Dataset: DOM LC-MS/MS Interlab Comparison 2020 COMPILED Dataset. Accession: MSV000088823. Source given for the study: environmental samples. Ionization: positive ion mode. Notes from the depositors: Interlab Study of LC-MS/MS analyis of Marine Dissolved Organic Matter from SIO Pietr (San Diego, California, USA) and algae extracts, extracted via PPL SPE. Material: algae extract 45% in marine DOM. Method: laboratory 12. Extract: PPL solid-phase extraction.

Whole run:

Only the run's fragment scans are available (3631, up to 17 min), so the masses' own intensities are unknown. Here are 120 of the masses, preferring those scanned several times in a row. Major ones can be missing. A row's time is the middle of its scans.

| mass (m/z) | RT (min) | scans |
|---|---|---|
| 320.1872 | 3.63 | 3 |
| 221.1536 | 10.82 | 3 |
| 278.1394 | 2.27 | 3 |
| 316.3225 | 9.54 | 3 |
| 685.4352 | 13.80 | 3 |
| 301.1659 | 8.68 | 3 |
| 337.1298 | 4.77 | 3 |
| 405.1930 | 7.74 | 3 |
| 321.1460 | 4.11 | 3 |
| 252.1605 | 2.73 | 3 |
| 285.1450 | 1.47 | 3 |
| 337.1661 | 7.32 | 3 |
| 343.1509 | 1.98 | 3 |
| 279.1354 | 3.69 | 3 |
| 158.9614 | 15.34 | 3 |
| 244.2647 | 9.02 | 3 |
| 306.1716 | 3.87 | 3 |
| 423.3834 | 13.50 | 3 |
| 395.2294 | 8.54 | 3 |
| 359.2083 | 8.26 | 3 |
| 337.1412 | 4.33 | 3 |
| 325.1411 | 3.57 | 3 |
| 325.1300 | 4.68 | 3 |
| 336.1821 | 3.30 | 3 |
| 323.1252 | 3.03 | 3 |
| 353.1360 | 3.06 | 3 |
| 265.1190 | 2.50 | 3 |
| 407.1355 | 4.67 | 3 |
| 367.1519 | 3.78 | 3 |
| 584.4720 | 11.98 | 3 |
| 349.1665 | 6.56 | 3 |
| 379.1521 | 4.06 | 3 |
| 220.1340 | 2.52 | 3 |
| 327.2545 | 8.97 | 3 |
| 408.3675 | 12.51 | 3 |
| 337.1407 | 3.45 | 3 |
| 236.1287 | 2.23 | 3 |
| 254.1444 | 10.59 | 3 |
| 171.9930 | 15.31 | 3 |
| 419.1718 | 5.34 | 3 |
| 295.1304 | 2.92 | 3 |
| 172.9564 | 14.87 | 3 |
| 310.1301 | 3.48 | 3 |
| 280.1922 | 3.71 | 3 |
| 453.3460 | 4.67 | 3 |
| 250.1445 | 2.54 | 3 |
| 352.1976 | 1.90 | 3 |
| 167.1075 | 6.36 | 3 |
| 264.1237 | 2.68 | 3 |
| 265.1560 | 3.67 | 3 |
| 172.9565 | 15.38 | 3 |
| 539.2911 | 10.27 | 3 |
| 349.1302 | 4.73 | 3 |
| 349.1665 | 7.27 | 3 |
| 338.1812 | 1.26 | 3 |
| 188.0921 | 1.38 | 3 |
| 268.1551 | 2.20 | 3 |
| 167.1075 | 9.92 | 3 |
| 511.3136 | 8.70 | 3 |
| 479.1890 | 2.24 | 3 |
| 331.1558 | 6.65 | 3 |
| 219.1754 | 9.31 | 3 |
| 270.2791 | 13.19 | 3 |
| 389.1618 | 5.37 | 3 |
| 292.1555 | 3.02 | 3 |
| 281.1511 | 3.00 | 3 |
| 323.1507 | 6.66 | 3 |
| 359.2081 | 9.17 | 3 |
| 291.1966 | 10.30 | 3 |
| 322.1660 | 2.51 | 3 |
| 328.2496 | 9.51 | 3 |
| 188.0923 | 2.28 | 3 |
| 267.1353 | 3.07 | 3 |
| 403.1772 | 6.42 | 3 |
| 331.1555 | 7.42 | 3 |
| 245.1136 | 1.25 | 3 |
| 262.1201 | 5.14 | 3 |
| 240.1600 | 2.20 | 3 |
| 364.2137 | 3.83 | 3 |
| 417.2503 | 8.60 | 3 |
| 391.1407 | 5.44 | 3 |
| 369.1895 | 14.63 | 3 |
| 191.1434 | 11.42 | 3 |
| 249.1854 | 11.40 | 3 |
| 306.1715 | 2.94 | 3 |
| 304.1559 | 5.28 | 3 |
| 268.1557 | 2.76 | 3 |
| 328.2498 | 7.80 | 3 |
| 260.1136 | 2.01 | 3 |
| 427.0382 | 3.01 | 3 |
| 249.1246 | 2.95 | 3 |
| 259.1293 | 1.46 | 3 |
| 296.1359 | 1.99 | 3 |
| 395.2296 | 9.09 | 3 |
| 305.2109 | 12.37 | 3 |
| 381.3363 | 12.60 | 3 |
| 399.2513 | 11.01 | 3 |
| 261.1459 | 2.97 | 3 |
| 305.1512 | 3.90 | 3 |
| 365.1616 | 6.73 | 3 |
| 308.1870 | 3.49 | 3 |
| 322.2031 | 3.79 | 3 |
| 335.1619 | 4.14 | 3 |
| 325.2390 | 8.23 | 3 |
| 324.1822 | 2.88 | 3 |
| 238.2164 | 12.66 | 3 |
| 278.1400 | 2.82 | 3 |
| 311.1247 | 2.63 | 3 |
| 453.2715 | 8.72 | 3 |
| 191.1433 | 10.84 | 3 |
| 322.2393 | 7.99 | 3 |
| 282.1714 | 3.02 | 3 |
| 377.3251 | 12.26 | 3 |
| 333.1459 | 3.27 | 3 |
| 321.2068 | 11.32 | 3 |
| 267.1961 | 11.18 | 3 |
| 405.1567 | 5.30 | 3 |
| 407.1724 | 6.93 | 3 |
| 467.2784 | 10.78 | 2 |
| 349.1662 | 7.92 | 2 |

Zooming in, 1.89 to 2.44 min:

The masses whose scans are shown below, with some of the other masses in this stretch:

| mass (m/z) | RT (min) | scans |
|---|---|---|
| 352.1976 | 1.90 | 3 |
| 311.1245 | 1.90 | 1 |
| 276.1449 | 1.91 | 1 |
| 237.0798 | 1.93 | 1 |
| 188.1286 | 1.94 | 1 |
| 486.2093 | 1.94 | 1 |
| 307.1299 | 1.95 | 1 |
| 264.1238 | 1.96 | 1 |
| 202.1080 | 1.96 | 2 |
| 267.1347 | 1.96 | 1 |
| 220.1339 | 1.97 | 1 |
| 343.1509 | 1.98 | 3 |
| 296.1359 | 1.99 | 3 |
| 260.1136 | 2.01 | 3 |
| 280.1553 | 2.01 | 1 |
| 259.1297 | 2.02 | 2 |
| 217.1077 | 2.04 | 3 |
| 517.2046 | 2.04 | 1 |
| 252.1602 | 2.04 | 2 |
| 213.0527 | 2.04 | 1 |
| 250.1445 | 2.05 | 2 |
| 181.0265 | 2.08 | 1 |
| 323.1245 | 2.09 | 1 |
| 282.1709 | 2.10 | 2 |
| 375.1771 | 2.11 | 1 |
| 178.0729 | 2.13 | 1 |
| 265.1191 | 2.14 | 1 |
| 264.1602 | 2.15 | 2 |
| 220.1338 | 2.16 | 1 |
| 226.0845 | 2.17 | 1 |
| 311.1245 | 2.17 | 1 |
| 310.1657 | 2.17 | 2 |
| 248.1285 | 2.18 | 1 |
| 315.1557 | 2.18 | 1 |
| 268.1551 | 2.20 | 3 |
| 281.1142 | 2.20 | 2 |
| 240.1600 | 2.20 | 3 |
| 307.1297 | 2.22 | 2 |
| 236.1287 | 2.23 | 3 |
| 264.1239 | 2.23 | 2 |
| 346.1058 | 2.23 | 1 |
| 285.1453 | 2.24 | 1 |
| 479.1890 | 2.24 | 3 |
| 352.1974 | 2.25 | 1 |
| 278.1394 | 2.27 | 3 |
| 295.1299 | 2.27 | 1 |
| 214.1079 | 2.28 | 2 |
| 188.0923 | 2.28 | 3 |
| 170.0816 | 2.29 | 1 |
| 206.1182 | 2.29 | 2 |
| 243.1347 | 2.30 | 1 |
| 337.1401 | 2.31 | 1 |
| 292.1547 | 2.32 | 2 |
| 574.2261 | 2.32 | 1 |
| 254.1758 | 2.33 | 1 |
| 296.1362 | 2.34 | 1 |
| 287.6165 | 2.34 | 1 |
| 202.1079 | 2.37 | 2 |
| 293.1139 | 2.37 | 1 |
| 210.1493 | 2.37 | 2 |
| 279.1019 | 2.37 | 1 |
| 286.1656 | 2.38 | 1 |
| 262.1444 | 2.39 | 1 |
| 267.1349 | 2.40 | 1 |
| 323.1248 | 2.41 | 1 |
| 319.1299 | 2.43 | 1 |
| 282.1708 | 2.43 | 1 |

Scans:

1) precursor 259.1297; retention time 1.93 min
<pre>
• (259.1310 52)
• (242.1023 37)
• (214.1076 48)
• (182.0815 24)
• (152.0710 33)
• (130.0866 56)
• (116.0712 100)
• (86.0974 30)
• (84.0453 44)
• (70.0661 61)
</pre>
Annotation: The ion is C11H19N2O5+. Class: Carboxylic acids and derivatives.
Fragment ions:
  259.1310: C11H19N2O5+ precursor
  242.1023: C11H16NO5+ (loss of NH3)
  214.1076: C10H16NO4+ (loss of CH3NO)
  182.0815: C9H12NO3+ (loss of C2H7NO2)
  152.0710: C8H10NO2+ (loss of C3H9NO3)
  130.0866: C6H12NO2+ (loss of C5H7NO3)
  116.0712: C5H10NO2+ (loss of C6H9NO3)
  86.0974: C5H12N+ (loss of C6H7NO5)
  84.0453: C4H6NO+ (loss of C7H13NO4)
  70.0661: C4H8N+ (loss of C7H11NO5)

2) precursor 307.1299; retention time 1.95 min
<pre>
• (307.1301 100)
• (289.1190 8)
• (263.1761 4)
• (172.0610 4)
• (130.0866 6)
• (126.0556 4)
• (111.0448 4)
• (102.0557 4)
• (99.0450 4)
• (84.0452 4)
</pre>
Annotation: C15H19N2O5+; most likely C15H18N2O5 as [M+H]+. No structure assigned.
Fragment ions:
  307.1301: C15H19N2O5+ precursor
  289.1190: C15H17N2O4+ (loss of H2O)
  172.0610: C7H10NO4+ (loss of C8H9NO)
  130.0866: C6H12NO2+ (loss of C9H7NO3)
  126.0556: C6H8NO2+ (loss of C9H11NO3)
  111.0448: C6H7O2+ (loss of C9H12N2O3)
  102.0557: C4H8NO2+
  99.0450: C5H7O2+
  84.0452: C4H6NO+
Structure candidates for C15H18N2O5 [M+H]+, most likely first:
  O=C(O)c1cccc(N(CCO)CCN2C(=O)CCC2=O)c1 (in silico) (5%)
  O=C(O)CC1C=CC(NC(=O)Nc2ccccc2)C(CO)O1 (4%)
  COc1ccc(CCN2C(=O)NC(CCC(=O)O)C2=O)cc1 (3%)
  something else (88%)

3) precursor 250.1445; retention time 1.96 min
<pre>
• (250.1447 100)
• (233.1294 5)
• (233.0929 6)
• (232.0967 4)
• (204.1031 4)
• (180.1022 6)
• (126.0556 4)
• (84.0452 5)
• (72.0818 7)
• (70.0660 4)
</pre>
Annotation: The ion is C14H20NO3+.
Fragment ions:
  250.1447: C14H20NO3+ precursor
  204.1031: C12H14NO2+ (loss of C2H6O)
  180.1022: C10H14NO2+ (loss of C4H6O)
  126.0556: C6H8NO2+ (loss of C8H12O)
  84.0452: C4H6NO+ (loss of C10H14O2)
  72.0818: C4H10N+ (loss of C10H10O3)
  70.0660: C4H8N+ (loss of C10H12O3)

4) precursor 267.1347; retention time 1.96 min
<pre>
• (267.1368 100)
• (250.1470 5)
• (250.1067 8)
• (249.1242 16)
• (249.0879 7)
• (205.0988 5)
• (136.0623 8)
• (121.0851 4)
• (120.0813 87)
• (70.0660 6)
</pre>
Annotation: C13H19N2O4+; most likely C13H18N2O4 as [M+H]+. No structure assigned. Class: Carboxylic acids and derivatives.
Fragment ions:
  267.1368: C13H19N2O4+ precursor
  249.1242: C13H17N2O3+ (loss of H2O)
  205.0988: C11H13N2O2+ (loss of C2H6O2)
  120.0813: C8H10N+ (loss of C5H9NO4)
  70.0660: C4H8N+ (loss of C9H11NO4)

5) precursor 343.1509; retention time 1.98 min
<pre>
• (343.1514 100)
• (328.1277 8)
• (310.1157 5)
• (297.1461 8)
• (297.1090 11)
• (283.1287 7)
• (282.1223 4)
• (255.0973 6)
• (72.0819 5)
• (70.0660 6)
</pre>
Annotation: C15H23N2O7+; most likely C15H22N2O7 as [M+H]+. No structure assigned. Class: Carboxylic acids and derivatives.
Fragment ions:
  343.1514: C15H23N2O7+ precursor
  328.1277: C14H20N2O7+•
  297.1461: C14H21N2O5+ (loss of CH2O2)
  297.1090: C13H17N2O6+ (loss of C2H6O)
  282.1223: C13H18N2O5+•
  72.0819: C4H10N+
  70.0660: C4H8N+

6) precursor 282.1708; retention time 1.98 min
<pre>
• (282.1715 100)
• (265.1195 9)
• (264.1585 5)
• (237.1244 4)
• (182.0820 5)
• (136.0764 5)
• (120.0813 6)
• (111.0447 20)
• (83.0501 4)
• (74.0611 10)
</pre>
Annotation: The ion is C15H24NO4+.
Fragment ions:
  282.1715: C15H24NO4+ precursor
  182.0820: C9H12NO3+ (loss of C6H12O)
  136.0764: C8H10NO+ (loss of C7H14O3)
  120.0813: C8H10N+ (loss of C7H14O4)
  111.0447: C6H7O2+ (loss of C9H17NO2)
  83.0501: C5H7O+ (loss of C10H17NO3)
  74.0611: C3H8NO+

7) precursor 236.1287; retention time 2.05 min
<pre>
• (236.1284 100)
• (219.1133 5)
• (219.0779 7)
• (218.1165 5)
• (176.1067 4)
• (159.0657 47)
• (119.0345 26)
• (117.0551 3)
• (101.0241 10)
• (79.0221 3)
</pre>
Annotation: Ion formula probably C13H18NO3+.

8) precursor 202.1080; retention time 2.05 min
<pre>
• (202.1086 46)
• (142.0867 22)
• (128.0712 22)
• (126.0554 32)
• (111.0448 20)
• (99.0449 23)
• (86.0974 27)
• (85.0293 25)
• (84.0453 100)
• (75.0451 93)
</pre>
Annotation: The ion is C9H16NO4+.
Fragment ions:
  202.1086: C9H16NO4+ precursor
  142.0867: C7H12NO2+ (loss of C2H4O2)
  128.0712: C6H10NO2+ (loss of C3H6O2)
  126.0554: C6H8NO2+ (loss of C3H8O2)
  111.0448: C6H7O2+ (loss of C3H9NO2)
  99.0449: C5H7O2+ (loss of C4H9NO2)
  86.0974: C5H12N+ (loss of C4H4O4)
  85.0293: C4H5O2+ (loss of C5H11NO2)
  84.0453: C4H6NO+ (loss of C5H10O3)
  75.0451: C3H7O2+ (loss of C6H9NO2)

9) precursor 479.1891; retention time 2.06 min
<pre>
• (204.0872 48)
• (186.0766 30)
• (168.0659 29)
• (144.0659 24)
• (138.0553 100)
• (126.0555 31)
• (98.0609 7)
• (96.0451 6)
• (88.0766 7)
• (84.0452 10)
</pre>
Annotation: Likely (NAG)(NAM)-None, CC(=O)NC1C(OC2C(CO)OC(O)C(NC(C)=O)C2OC(C)C(=O)O)OC(CO)C(O)C1O or a close isomer (C19H32N2O13, [M+H-H2O]+). Class: Organooxygen compounds.
Fragment ions:
  204.0872: C8H14NO5+
  186.0766: C8H12NO4+
  168.0659: C8H10NO3+
  144.0659: C6H10NO3+
  138.0553: C7H8NO2+
  126.0555: C6H8NO2+
  98.0609: C5H8NO+
  96.0451: C5H6NO+
  88.0766: C4H10NO+
  84.0452: C4H6NO+
Structure candidates, most likely first:
  (NAG)(NAM)-None, CC(=O)NC1C(OC2C(CO)OC(O)C(NC(C)=O)C2OC(C)C(=O)O)OC(CO)C(O)C1O as [M+H-H2O]+ (47%)
  (NAG)(anNAM)-None, CC(=O)NC1C(OC2C3COC(O3)C(NC(C)=O)C2OC(C)C(=O)O)OC(CO)C(O)C1O as [M+H]+ (7%)
  beta-MurNAc-(1->4)-GlcpNAc, CC(=O)NC1C(O)OC(CO)C(OC2OC(CO)C(O)C(OC(C)C(=O)O)C2NC(C)=O)C1O as [M+H-H2O]+ (7%)
  CC(=O)NC1C(OC(=O)C(C)OC2C(O)C(CO)OC(O)C2NC(C)=O)OC(CO)C(O)C1O as [M+H-H2O]+ (3%)
  something else (36%)

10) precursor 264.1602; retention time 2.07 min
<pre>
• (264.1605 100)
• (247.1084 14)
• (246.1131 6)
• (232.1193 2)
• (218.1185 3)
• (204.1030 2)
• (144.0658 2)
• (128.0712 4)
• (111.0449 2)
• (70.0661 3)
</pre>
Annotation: Ion formula probably C15H22NO3+.
Fragment ions:
  264.1605: C15H22NO3+ precursor
  218.1185: C13H16NO2+ (loss of C2H6O)
  204.1030: C12H14NO2+ (loss of C3H8O)
  144.0658: C6H10NO3+ (loss of C9H12)
  128.0712: C6H10NO2+ (loss of C9H12O)
  111.0449: C6H7O2+ (loss of C9H15NO)
  70.0661: C4H8N+ (loss of C11H14O3)

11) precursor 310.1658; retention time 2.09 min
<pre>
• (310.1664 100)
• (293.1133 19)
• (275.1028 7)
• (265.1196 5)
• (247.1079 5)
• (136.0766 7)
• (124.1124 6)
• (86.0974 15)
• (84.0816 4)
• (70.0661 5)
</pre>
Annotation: Ion formula probably C16H24NO5+. Another ion of the same compound would help confirm this.
Fragment ions:
  310.1664: C16H24NO5+ precursor
  136.0766: C8H10NO+ (loss of C8H14O4)
  124.1124: C8H14N+ (loss of C8H10O5)
  86.0974: C5H12N+
  84.0816: C5H10N+
  70.0661: C4H8N+

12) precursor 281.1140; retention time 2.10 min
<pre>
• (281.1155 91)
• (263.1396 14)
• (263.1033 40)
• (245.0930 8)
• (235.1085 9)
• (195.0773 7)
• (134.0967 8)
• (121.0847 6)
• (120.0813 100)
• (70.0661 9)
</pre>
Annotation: C13H17N2O5+; most likely C13H16N2O5 as [M+H]+. No structure assigned.
Fragment ions:
  281.1155: C13H17N2O5+ precursor
  263.1033: C13H15N2O4+ (loss of H2O)
  245.0930: C13H13N2O3+ (loss of 2 H2O)
  235.1085: C12H15N2O3+ (loss of CH2O2)
  195.0773: C9H11N2O3+ (loss of C4H6O2)
  134.0967: C9H12N+ (loss of C4H5NO5)
  120.0813: C8H10N+ (loss of C5H7NO5)
  70.0661: C4H8N+

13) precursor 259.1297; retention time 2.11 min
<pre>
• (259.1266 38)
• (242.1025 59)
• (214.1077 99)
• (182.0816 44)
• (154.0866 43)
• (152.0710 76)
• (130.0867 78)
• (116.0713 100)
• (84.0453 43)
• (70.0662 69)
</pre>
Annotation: The ion is C11H19N2O5+.
Fragment ions:
  242.1025: C11H16NO5+ (loss of NH3)
  214.1077: C10H16NO4+ (loss of CH3NO)
  182.0816: C9H12NO3+ (loss of C2H7NO2)
  154.0866: C8H12NO2+ (loss of C3H7NO3)
  152.0710: C8H10NO2+ (loss of C3H9NO3)
  130.0867: C6H12NO2+ (loss of C5H7NO3)
  116.0713: C5H10NO2+ (loss of C6H9NO3)
  84.0453: C4H6NO+ (loss of C7H13NO4)
  70.0662: C4H8N+ (loss of C7H11NO5)

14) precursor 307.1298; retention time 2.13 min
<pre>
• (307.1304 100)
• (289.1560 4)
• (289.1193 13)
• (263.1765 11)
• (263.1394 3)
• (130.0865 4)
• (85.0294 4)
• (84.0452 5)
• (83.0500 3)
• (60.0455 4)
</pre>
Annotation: C15H19N2O5+; most likely C15H18N2O5 as [M+H]+. No structure assigned.
Fragment ions:
  307.1304: C15H19N2O5+ precursor
  289.1193: C15H17N2O4+ (loss of H2O)
  263.1394: C14H19N2O3+ (loss of CO2)
  130.0865: C6H12NO2+ (loss of C9H7NO3)
  85.0294: C4H5O2+
  84.0452: C4H6NO+
  83.0500: C5H7O+
  60.0455: C2H6NO+

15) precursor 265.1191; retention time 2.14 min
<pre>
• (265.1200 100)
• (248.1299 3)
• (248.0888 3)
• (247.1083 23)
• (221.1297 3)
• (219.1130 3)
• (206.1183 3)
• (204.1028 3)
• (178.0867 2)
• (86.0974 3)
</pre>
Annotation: The ion is C13H17N2O4+.
Fragment ions:
  265.1200: C13H17N2O4+ precursor
  247.1083: C13H15N2O3+ (loss of H2O)
  221.1297: C12H17N2O2+ (loss of CO2)
  219.1130: C12H15N2O2+ (loss of CH2O2)
  206.1183: C12H16NO2+ (loss of CHNO2)
  204.1028: C12H14NO2+ (loss of CH3NO2)
  178.0867: C10H12NO2+ (loss of C3H5NO2)
  86.0974: C5H12N+ (loss of C8H5NO4)

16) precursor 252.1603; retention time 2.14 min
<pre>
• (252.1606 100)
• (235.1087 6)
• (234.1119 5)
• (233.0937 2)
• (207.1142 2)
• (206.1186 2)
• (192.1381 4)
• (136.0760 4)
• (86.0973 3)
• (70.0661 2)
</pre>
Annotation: Ion formula probably C14H22NO3+.
Fragment ions:
  252.1606: C14H22NO3+ precursor
  206.1186: C12H16NO2+ (loss of C2H6O)
  136.0760: C8H10NO+ (loss of C6H12O2)
  86.0973: C5H12N+ (loss of C9H10O3)
  70.0661: C4H8N+ (loss of C10H14O3)

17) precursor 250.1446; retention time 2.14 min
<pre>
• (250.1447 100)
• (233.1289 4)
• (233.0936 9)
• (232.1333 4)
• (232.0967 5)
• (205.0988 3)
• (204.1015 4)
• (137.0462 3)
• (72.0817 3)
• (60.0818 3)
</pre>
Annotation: The ion is C14H20NO3+.
Fragment ions:
  250.1447: C14H20NO3+ precursor
  232.1333: C14H18NO2+ (loss of H2O)
  72.0817: C4H10N+ (loss of C10H10O3)
  60.0818: C3H10N+ (loss of C11H10O3)

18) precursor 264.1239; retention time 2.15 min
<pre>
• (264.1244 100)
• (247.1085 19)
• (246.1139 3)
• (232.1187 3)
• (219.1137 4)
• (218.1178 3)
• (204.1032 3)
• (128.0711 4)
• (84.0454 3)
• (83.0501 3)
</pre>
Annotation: The ion is C14H18NO4+.
Fragment ions:
  264.1244: C14H18NO4+ precursor
  246.1139: C14H16NO3+ (loss of H2O)
  218.1178: C13H16NO2+ (loss of CH2O2)
  204.1032: C12H14NO2+ (loss of C2H4O2)
  128.0711: C6H10NO2+ (loss of C8H8O2)
  84.0454: C4H6NO+ (loss of C10H12O3)
  83.0501: C5H7O+ (loss of C9H11NO3)

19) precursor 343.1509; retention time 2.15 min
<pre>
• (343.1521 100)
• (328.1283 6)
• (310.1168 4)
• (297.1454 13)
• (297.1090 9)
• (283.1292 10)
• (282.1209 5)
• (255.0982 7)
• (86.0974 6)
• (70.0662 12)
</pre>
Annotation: C15H23N2O7+; most likely C15H22N2O7 as [M+H]+. No structure assigned.
Fragment ions:
  343.1521: C15H23N2O7+ precursor
  328.1283: C14H20N2O7+•
  310.1168: C14H18N2O6+•
  297.1454: C14H21N2O5+ (loss of CH2O2)
  297.1090: C13H17N2O6+ (loss of C2H6O)
  283.1292: C13H19N2O5+ (loss of C2H4O2)
  255.0982: C11H15N2O5+ (loss of C4H8O2)
  86.0974: C5H12N+
  70.0662: C4H8N+

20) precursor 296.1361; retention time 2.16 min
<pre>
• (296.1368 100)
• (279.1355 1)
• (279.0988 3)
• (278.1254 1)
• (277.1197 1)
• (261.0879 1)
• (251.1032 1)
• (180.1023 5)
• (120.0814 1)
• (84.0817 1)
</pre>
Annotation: Ion formula probably C11H22NO8+. This scan alone may not settle the call.
Fragment ions:
  296.1368: C11H22NO8+ precursor
  278.1254: C11H20NO7+ (loss of H2O)
  180.1023: C10H14NO2+

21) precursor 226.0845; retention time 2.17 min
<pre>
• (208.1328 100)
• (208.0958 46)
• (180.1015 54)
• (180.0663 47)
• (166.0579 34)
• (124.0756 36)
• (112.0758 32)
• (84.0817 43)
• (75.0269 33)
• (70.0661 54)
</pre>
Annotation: Fragments with one fitting formula: 84.0817 C5H10N+, 70.0661 C4H8N+. Possible markers: 84.0817 (lysine or pipecolate immonium), 70.0661 (proline immonium).

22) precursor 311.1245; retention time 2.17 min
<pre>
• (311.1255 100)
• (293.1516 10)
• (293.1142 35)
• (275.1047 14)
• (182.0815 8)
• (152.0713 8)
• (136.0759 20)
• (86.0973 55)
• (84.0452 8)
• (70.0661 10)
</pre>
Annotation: C14H19N2O6+; most likely C14H18N2O6 as [M+H]+. No structure assigned. Class: Carboxylic acids and derivatives.
Fragment ions:
  311.1255: C14H19N2O6+ precursor
  293.1142: C14H17N2O5+ (loss of H2O)
  275.1047: C14H15N2O4+ (loss of 2 H2O)
  182.0815: C9H12NO3+ (loss of C5H7NO3)
  152.0713: C8H10NO2+ (loss of C6H9NO4)
  136.0759: C8H10NO+ (loss of C6H9NO5)
  86.0973: C5H12N+
  84.0452: C4H6NO+
  70.0661: C4H8N+

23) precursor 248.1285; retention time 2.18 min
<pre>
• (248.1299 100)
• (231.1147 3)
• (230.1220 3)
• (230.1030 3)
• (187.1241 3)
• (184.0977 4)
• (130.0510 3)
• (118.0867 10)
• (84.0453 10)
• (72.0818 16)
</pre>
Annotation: The ion is C14H18NO3+. Class: Carboxylic acids and derivatives.
Fragment ions:
  248.1299: C14H18NO3+ precursor
  184.0977: C9H14NO3+ (loss of C5H4)
  130.0510: C5H8NO3+ (loss of C9H10)
  118.0867: C5H12NO2+ (loss of C9H6O)
  84.0453: C4H6NO+ (loss of C10H12O2)
  72.0818: C4H10N+ (loss of C10H8O3)

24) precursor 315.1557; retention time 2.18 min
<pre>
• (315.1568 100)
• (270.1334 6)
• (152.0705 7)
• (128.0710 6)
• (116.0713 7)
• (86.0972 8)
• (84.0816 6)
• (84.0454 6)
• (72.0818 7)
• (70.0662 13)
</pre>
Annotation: Ranked ion formulas (unconfirmed): C14H23N2O6+ 0.82. The first would be C14H22N2O6 as [M+H]+. Under C14H23N2O6+: fragment formulas: 128.0710 C6H10NO2+, 116.0713 C5H10NO2+, 86.0972 C5H12N+, 84.0816 C5H10N+, 84.0454 C4H6NO+, 72.0818 C4H10N+, 70.0662 C4H8N+. Precursor loses CH3NO to 270.1334.

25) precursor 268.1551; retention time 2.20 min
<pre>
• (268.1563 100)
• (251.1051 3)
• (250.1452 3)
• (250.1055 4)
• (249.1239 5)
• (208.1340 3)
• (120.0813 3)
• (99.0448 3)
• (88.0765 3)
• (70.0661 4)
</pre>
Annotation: The ion is C14H22NO4+. This scan alone may not settle the call.
Fragment ions:
  268.1563: C14H22NO4+ precursor
  250.1452: C14H20NO3+ (loss of H2O)
  208.1340: C12H18NO2+ (loss of C2H4O2)
  120.0813: C8H10N+ (loss of C6H12O4)
  99.0448: C5H7O2+ (loss of C9H15NO2)
  88.0765: C4H10NO+ (loss of C10H12O3)
  70.0661: C4H8N+ (loss of C10H14O4)

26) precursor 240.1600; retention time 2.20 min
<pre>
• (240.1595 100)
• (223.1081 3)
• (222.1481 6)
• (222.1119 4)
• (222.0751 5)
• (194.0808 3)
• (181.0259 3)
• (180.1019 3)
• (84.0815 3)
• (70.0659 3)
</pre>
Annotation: Ion formula probably C13H22NO3+.
Fragment ions:
  240.1595: C13H22NO3+ precursor
  180.1019: C10H14NO2+ (loss of C3H8O)
  84.0815: C5H10N+ (loss of C8H12O3)
  70.0659: C4H8N+ (loss of C9H14O3)
Structure candidates for C13H21NO3 [M+H]+, most likely first:
  isoetharine, CCC(NC(C)C)C(O)c1ccc(O)c(O)c1 (10%)
  CC(NC(C)CO)=C1C(=O)CC(C)(C)CC1=O (3%)
  something else (87%)

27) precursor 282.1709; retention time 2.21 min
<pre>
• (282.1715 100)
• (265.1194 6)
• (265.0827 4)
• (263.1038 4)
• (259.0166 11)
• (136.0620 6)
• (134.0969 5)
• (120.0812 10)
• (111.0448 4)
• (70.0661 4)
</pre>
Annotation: The ion is C15H24NO4+.

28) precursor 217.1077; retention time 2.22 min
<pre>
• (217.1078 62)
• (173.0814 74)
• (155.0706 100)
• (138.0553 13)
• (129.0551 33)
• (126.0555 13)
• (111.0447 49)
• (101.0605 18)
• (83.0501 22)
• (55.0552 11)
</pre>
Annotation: Tentatively Lactone G (AA-DEG), O=C1CCCCC(=O)OCCOCCO1 or a related isomer (C10H16O5, [M+H]+).
Fragment ions:
  217.1078: C10H17O5+ precursor
  173.0814: C8H13O4+ (loss of C2H4O)
  155.0706: C8H11O3+ (loss of C2H6O2)
  129.0551: C6H9O3+ (loss of C4H8O2)
  111.0447: C6H7O2+ (loss of C4H10O3)
  101.0605: C5H9O2+ (loss of C5H8O3)
  83.0501: C5H7O+ (loss of C5H10O4)
  55.0552: C4H7+ (loss of C6H10O5)
Structure candidates for C10H16O5 [M+H]+, most likely first:
  Lactone G (AA-DEG), O=C1CCCCC(=O)OCCOCCO1 (40%)
  something else (60%)

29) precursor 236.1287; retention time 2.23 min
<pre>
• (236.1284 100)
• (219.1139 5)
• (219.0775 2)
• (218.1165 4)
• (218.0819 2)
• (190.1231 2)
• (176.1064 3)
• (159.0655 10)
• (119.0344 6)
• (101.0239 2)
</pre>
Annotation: Ion formula probably C13H18NO3+. This scan alone may not settle the call.

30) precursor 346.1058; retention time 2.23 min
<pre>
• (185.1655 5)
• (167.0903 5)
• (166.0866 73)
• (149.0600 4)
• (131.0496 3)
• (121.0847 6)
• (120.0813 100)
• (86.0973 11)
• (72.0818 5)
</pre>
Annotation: Ranked ion formulas (unconfirmed): C16H16N3O6+ 0.24. Fragments with one fitting formula: 120.0813 C8H10N+, 86.0973 C5H12N+, 72.0818 C4H10N+. Possible markers: 120.0813 (phenylalanine immonium).

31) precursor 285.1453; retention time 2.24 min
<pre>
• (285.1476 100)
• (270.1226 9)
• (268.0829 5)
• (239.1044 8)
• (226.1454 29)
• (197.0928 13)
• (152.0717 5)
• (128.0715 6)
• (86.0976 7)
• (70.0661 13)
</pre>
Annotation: Ion formula probably C13H21N2O5+. Another ion of the same compound would help confirm this.
Fragment ions:
  285.1476: C13H21N2O5+ precursor
  270.1226: C12H18N2O5+•
  239.1044: C11H15N2O4+ (loss of C2H6O)
  226.1454: C12H20NO3+ (loss of CHNO2)
  197.0928: C9H13N2O3+ (loss of C4H8O2)
  152.0717: C8H10NO2+ (loss of C5H11NO3)
  128.0715: C6H10NO2+ (loss of C7H11NO3)
  86.0976: C5H12N+ (loss of C8H9NO5)
  70.0661: C4H8N+

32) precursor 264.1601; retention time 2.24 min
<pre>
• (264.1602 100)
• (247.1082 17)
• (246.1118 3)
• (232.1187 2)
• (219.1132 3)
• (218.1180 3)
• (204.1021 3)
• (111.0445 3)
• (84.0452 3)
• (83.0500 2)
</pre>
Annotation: Ion formula probably C15H22NO3+.

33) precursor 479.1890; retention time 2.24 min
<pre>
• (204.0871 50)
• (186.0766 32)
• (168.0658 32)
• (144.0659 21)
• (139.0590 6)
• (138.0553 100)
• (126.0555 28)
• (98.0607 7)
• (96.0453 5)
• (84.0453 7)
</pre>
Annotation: Likely (NAG)(NAM)-None, CC(=O)NC1C(OC2C(CO)OC(O)C(NC(C)=O)C2OC(C)C(=O)O)OC(CO)C(O)C1O or a close isomer (C19H32N2O13, [M+H-H2O]+). Class: Organooxygen compounds.
Fragment ions:
  204.0871: C8H14NO5+
  186.0766: C8H12NO4+
  168.0658: C8H10NO3+
  144.0659: C6H10NO3+
  138.0553: C7H8NO2+
  126.0555: C6H8NO2+
  98.0607: C5H8NO+
  96.0453: C5H6NO+
  84.0453: C4H6NO+
Structure candidates, most likely first:
  (NAG)(NAM)-None, CC(=O)NC1C(OC2C(CO)OC(O)C(NC(C)=O)C2OC(C)C(=O)O)OC(CO)C(O)C1O as [M+H-H2O]+ (48%)
  (NAG)(anNAM)-None, CC(=O)NC1C(OC2C3COC(O3)C(NC(C)=O)C2OC(C)C(=O)O)OC(CO)C(O)C1O as [M+H]+ (7%)
  beta-MurNAc-(1->4)-GlcpNAc, CC(=O)NC1C(O)OC(CO)C(OC2OC(CO)C(O)C(OC(C)C(=O)O)C2NC(C)=O)C1O as [M+H-H2O]+ (7%)
  CC(=O)NC1C(OC(=O)C(C)OC2C(O)C(CO)OC(O)C2NC(C)=O)OC(CO)C(O)C1O as [M+H-H2O]+ (3%)
  something else (35%)

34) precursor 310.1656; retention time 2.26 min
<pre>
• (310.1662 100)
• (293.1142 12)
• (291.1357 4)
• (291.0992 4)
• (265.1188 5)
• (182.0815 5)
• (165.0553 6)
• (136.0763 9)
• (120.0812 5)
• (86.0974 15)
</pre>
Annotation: Ion formula probably C16H24NO5+.
Fragment ions:
  310.1662: C16H24NO5+ precursor
  182.0815: C9H12NO3+ (loss of C7H12O2)
  165.0553: C9H9O3+ (loss of C7H15NO2)
  136.0763: C8H10NO+ (loss of C8H14O4)
  120.0812: C8H10N+ (loss of C8H14O5)
  86.0974: C5H12N+

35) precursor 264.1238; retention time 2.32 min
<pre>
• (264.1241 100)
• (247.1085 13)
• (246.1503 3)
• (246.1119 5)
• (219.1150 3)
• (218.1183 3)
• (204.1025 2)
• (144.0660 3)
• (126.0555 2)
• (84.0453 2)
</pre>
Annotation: The ion is C14H18NO4+.

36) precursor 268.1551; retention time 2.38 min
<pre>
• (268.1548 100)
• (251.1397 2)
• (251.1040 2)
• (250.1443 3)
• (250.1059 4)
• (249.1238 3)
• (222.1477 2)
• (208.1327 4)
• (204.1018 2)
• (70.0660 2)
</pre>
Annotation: Ion formula probably C14H22NO4+.
Fragment ions:
  268.1548: C14H22NO4+ precursor
  250.1443: C14H20NO3+ (loss of H2O)
  70.0660: C4H8N+ (loss of C10H14O4)

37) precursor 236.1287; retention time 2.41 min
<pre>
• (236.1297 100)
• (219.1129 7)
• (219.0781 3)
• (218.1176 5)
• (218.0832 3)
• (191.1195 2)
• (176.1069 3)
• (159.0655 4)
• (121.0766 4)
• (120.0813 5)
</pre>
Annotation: The ion is C13H18NO3+.
Fragment ions:
  236.1297: C13H18NO3+ precursor
  218.1176: C13H16NO2+ (loss of H2O)
  120.0813: C8H10N+ (loss of C5H8O3)

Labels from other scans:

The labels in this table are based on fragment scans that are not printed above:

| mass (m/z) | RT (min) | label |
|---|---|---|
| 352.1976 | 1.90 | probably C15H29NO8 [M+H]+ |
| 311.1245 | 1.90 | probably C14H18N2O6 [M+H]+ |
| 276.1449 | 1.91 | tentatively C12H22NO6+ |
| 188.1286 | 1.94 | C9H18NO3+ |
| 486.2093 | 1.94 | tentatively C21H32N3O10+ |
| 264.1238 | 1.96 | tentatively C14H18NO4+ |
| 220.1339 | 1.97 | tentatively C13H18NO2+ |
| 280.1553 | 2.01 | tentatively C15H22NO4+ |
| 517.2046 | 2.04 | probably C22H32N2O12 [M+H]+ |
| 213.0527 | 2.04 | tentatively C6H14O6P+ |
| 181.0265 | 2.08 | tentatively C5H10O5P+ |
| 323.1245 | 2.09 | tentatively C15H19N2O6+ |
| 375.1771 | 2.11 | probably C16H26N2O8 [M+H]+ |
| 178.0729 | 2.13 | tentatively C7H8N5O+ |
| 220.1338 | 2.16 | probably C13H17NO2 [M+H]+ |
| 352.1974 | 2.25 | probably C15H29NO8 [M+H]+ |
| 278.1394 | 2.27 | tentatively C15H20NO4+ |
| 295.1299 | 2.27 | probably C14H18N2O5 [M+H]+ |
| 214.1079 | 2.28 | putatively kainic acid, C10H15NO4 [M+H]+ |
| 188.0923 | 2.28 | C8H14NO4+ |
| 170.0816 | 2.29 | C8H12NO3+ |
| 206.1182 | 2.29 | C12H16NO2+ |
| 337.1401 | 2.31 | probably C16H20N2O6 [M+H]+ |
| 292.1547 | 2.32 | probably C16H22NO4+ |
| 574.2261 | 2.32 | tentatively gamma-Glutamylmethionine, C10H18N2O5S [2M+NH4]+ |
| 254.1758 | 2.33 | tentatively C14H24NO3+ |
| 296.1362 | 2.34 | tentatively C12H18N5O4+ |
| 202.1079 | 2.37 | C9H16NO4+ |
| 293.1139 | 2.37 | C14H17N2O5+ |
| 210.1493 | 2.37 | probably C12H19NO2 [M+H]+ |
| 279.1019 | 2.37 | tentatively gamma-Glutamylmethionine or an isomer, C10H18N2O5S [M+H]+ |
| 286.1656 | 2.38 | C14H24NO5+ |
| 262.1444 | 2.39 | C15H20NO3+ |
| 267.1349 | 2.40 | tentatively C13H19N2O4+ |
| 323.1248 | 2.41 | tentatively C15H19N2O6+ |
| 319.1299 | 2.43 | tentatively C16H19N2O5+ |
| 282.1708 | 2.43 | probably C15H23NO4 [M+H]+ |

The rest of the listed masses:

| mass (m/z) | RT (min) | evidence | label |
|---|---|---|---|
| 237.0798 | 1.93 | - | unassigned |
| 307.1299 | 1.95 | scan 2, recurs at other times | probably C15H18N2O5 [M+H]+ (perhaps background, or a peak's tail) |
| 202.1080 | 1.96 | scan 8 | C9H16NO4+ |
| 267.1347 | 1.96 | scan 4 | probably C13H18N2O4 [M+H]+ |
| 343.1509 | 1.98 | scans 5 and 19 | probably C15H22N2O7 [M+H]+ |
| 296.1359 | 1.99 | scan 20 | tentatively C11H22NO8+ |
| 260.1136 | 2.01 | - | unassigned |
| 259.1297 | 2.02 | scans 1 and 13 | C11H19N2O5+ |
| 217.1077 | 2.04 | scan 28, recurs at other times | tentatively Lactone G (AA-DEG) or an isomer, C10H16O5 [M+H]+, usually a lab contaminant (perhaps background, or a peak's tail) |
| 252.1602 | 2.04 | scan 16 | tentatively C14H22NO3+ |
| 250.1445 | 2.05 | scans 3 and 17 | C14H20NO3+ |
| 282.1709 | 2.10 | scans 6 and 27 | C15H24NO4+ |
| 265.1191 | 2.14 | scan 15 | C13H17N2O4+ |
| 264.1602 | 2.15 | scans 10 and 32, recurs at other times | tentatively C15H22NO3+ (perhaps background, or a peak's tail) |
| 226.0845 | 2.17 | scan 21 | unassigned |
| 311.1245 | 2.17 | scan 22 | probably C14H18N2O6 [M+H]+ |
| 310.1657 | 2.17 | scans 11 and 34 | tentatively C16H24NO5+ |
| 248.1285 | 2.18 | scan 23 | C14H18NO3+ |
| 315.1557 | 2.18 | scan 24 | unassigned |
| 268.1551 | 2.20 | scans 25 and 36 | probably C14H22NO4+ |
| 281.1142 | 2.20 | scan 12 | probably C13H16N2O5 [M+H]+ |
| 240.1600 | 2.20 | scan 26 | tentatively C13H22NO3+ |
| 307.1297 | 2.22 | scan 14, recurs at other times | probably C15H18N2O5 [M+H]+ (perhaps background, or a peak's tail) |
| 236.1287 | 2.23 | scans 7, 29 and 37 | tentatively C13H18NO3+ |
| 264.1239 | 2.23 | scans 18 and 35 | C14H18NO4+ |
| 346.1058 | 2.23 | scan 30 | unassigned |
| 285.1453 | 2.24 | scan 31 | tentatively C13H21N2O5+ |
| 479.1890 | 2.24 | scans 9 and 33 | likely (NAG)(NAM)-None or an isomer, C19H32N2O13 [M+H-H2O]+ |
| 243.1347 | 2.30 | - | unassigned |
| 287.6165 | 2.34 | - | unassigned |